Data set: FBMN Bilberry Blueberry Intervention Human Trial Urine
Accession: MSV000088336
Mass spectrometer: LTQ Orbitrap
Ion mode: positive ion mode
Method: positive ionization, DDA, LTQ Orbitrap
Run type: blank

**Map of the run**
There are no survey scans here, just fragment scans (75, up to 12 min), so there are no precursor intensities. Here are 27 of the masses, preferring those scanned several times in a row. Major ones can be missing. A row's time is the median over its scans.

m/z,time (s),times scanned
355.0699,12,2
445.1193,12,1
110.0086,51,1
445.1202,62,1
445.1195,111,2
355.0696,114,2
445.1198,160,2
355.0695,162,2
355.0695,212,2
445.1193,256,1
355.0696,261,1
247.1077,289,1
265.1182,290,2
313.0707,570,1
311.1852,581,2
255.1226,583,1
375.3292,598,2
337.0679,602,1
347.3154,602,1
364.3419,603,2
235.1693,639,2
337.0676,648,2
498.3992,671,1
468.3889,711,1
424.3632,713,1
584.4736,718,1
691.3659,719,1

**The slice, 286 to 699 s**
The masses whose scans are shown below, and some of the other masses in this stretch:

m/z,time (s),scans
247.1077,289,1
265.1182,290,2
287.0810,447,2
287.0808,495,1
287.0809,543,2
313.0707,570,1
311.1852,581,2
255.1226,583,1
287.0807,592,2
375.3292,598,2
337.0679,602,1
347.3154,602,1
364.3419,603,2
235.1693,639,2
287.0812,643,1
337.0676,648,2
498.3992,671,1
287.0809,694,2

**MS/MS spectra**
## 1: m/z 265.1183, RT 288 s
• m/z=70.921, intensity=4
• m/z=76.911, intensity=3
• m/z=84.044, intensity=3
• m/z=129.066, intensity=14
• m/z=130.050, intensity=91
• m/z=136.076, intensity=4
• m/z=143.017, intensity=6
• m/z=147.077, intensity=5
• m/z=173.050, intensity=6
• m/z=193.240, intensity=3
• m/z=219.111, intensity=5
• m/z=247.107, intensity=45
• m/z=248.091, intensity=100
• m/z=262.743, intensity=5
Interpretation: Level 3: C13H16N2O4 | [M+H]+ | Phenylacetylglutamine or isomer | O=C(O)C(CCC(N)=O)NC(=O)Cc1ccccc1. (Organic acids and derivatives / Carboxylic acids and derivatives).
Assigned peaks: 248.091 = C13H14NO4+ (loss of NH3); 247.107 = C13H15N2O3+ (loss of H2O); 147.077 = C5H11N2O3+; 136.076 = C8H10NO+; 130.050 = C5H8NO3+; 129.066 = C5H9N2O2+; 84.044 = C4H6NO+

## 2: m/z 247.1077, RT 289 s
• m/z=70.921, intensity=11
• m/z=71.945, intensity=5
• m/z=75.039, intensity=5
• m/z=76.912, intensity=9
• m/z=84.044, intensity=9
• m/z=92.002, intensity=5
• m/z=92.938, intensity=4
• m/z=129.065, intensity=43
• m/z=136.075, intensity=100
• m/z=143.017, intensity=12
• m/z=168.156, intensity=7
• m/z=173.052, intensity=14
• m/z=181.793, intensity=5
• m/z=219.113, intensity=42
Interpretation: Comes out with scan 1, and the two masses fit one molecule, C13H16N2O4, as [M+H]+ there and [M+H-H2O]+ here. The ion is then C13H15N2O3+.
Assigned peaks: 219.113 = C12H15N2O2+ (loss of CO); 136.075 = C8H10NO+; 129.065 = C5H9N2O2+; 84.044 = C4H6NO+
Candidates for C13H16N2O4 [M+H-H2O]+, with the chance of each: CC(O)C1NC(=O)C(Cc2ccc(O)cc2)NC1=O, p=11%; something else, p=89%

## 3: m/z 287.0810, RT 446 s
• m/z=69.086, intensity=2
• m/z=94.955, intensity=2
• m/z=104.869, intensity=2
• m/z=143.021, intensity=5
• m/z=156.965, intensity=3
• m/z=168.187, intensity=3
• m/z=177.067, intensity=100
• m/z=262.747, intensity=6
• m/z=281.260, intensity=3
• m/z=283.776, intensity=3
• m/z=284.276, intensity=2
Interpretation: Best ion formula, uncertain: C9H21O6P2+. A better scan would help confirm this. (p = 0.70).
Assigned peaks: 177.067 = C7H14O3P+
Candidates for C9H20O6P2 [M+H]+, with the chance of each: CCC1(COP(C)(=O)OC)COP(C)(=O)OC1, p=27%; something else, p=73%

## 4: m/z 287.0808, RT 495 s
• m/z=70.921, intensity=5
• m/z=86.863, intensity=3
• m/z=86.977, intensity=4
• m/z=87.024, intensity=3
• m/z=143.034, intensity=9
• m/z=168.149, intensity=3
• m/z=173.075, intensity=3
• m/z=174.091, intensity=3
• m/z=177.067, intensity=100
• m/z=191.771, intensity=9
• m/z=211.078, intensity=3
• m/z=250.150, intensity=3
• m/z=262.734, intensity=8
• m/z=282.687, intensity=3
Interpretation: Best ion formula, uncertain: C9H21O6P2+. A better scan would help confirm this. (p = 0.70).
Assigned peaks: 177.067 = C7H14O3P+
Candidates for C9H20O6P2 [M+H]+, with the chance of each: CCC1(COP(C)(=O)OC)COP(C)(=O)OC1, p=25%; something else, p=75%

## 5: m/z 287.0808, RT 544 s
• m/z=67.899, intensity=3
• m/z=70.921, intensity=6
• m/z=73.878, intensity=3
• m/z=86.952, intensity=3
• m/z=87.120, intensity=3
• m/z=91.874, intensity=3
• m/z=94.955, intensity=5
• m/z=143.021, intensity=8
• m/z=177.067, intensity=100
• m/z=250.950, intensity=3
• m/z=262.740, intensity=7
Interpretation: Best ion formula, uncertain: C9H21O6P2+. A better scan would help confirm this. (p = 0.70).
Assigned peaks: 177.067 = C7H14O3P+
Candidates for C9H20O6P2 [M+H]+, with the chance of each: CCC1(COP(C)(=O)OC)COP(C)(=O)OC1, p=25%; something else, p=75%

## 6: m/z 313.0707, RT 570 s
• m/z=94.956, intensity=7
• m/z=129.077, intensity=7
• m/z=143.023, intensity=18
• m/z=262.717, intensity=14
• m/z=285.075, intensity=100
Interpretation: Likely formula C17H12O6 ([M+H]+, ion C17H13O6+). (p = 0.78).
Assigned peaks: 285.075 = C16H13O5+ (loss of CO)
Candidates for C17H12O6 [M+H]+, with the chance of each: Aflatoxin b1, COc1cc2c(c3oc(=O)c4c(c13)CCC4=O)C1C=COC1O2, p=36%; something else, p=64%

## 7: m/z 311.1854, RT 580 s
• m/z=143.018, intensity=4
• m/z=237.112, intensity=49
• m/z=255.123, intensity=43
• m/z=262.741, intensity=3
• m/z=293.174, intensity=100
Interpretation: Likely formula C17H26O5 ([M+H]+, ion C17H27O5+). (p = 0.98).
Assigned peaks: 293.174 = C17H25O4+ (loss of H2O); 255.123 = C13H19O5+ (loss of C4H8); 237.112 = C13H17O4+ (loss of C4H10O)

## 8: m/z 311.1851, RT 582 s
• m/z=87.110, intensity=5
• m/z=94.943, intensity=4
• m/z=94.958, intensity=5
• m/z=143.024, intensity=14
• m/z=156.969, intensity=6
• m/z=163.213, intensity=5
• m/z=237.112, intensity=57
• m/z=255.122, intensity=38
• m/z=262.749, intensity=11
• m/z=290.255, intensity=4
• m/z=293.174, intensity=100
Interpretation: Likely formula C17H26O5 ([M+H]+, ion C17H27O5+). (p = 0.96).
Assigned peaks: 293.174 = C17H25O4+ (loss of H2O); 255.122 = C13H19O5+ (loss of C4H8); 237.112 = C13H17O4+ (loss of C4H10O)

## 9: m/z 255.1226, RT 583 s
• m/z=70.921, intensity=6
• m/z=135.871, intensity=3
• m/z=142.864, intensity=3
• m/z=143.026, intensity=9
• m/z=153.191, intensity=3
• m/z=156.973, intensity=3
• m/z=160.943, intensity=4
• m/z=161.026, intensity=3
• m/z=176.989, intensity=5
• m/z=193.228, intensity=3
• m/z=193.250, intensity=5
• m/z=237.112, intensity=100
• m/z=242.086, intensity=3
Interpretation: Ion formula C13H19O5+; adduct and structure open. This ion alone may not settle the call. (p = 0.91).
Assigned peaks: 237.112 = C13H17O4+ (loss of H2O)

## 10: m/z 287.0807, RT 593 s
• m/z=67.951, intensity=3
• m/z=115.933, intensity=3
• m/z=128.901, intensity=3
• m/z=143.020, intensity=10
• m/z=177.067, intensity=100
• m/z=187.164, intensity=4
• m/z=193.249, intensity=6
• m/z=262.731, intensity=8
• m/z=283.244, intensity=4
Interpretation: Likely formula C9H20O6P2 ([M+H]+, ion C9H21O6P2+). (p = 0.74).
Assigned peaks: 177.067 = C7H14O3P+
Candidates for C9H20O6P2 [M+H]+, with the chance of each: CCC1(COP(C)(=O)OC)COP(C)(=O)OC1, p=46%; something else, p=54%

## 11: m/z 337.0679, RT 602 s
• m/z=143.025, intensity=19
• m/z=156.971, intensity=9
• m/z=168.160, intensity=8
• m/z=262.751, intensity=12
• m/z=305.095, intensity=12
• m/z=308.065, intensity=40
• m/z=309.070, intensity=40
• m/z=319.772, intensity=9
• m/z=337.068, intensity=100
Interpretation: Best ion formula, uncertain: C23H13OS+.

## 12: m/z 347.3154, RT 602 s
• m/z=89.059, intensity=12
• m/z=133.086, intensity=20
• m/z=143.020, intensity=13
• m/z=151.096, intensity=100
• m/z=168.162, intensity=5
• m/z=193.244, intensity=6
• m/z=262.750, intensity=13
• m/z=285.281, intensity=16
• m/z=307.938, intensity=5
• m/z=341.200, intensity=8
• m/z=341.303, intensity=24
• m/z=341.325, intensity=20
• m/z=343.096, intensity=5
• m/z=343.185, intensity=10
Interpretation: Best ion formula, uncertain: C20H43O4+. (p = 0.61).
Assigned peaks: 151.096 = C6H15O4+

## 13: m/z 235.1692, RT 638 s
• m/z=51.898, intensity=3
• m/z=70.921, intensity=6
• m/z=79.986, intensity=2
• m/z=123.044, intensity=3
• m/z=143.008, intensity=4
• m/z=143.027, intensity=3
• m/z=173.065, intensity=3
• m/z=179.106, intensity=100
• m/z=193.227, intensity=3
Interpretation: Likely formula C15H22O2 ([M+H]+, ion C15H23O2+). (p = 0.73).
Assigned peaks: 179.106 = C11H15O2+ (loss of C4H8)
Candidates for C15H22O2 [M+H]+, with the chance of each: butyl 4-tert-butylbenzoate, CCCCOC(=O)c1ccc(C(C)(C)C)cc1, p=12%; butan-2-yl 4-tert-butylbenzoate, CCC(C)OC(=O)c1ccc(C(C)(C)C)cc1, p=4%; butyl 4-butylbenzoate, CCCCOC(=O)c1ccc(CCCC)cc1, p=3%; something else, p=81%

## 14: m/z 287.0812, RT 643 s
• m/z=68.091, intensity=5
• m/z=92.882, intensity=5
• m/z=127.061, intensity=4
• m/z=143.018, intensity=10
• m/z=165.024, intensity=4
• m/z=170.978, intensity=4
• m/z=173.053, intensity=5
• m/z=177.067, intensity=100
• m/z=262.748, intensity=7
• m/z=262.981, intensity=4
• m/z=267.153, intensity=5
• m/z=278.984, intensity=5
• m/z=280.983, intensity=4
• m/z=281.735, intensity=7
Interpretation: Likely formula C9H20O6P2 ([M+H]+, ion C9H21O6P2+). A better scan would help confirm this. (p = 0.71).
Assigned peaks: 177.067 = C7H14O3P+
Candidates for C9H20O6P2 [M+H]+, with the chance of each: CCC1(COP(C)(=O)OC)COP(C)(=O)OC1, p=27%; something else, p=73%

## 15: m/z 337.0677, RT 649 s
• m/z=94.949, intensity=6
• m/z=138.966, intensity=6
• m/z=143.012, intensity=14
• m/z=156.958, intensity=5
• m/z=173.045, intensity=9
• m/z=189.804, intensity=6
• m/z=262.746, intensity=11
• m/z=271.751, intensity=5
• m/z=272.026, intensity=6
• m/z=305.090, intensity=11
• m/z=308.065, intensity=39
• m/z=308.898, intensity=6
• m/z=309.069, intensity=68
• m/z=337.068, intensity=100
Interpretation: Best ion formula, uncertain: C17H14NaO6+.

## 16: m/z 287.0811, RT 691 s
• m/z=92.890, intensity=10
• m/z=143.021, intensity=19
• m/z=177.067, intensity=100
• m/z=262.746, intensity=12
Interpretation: Likely formula C9H20O6P2 ([M+H]+, ion C9H21O6P2+). A better scan would help confirm this. (p = 0.71).
Assigned peaks: 177.067 = C7H14O3P+
Candidates for C9H20O6P2 [M+H]+, with the chance of each: CCC1(COP(C)(=O)OC)COP(C)(=O)OC1, p=27%; something else, p=73%

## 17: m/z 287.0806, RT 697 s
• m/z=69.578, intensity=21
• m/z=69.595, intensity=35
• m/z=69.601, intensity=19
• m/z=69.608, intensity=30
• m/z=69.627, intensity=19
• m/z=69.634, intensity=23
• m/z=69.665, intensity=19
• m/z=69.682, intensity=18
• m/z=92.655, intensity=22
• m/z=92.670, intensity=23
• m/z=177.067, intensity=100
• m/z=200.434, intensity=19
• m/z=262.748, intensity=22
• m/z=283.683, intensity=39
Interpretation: Best ion formula, uncertain: C9H21O6P2+. A better scan would help confirm this. Much of the strong signal is not assigned to this ion.

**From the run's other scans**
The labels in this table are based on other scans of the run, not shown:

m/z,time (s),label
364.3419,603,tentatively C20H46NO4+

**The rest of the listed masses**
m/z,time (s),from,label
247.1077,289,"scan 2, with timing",probably [M+H-H2O]+ of the molecule that gives 265.1182 (tentatively Phenylacetylglutamine or an isomer)
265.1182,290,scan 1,"tentatively Phenylacetylglutamine or an isomer, C13H16N2O4 [M+H]+"
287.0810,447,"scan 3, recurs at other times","tentatively C9H21O6P2+ (perhaps background, or a peak's tail)"
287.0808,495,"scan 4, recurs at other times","tentatively C9H21O6P2+ (perhaps background, or a peak's tail)"
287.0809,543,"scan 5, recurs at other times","tentatively C9H21O6P2+ (perhaps background, or a peak's tail)"
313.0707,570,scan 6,probably C17H12O6 [M+H]+
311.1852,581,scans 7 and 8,probably C17H26O5 [M+H]+
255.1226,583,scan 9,probably C13H19O5+
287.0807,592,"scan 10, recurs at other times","probably C9H20O6P2 [M+H]+ (perhaps background, or a peak's tail)"
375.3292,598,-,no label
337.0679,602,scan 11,tentatively C23H13OS+
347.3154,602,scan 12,tentatively C20H43O4+
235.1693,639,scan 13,probably C15H22O2 [M+H]+
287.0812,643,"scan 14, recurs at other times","probably C9H20O6P2 [M+H]+ (perhaps background, or a peak's tail)"
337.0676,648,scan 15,tentatively C17H14NaO6+
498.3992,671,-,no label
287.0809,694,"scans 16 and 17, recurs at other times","probably C9H20O6P2 [M+H]+ (perhaps background, or a peak's tail)"

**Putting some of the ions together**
- At 290 s, 2 masses probably come from one molecule, tentatively Phenylacetylglutamine or an isomer (C13H16N2O4): 265.1182 [M+H]+ and 247.1077 [M+H-H2O]+.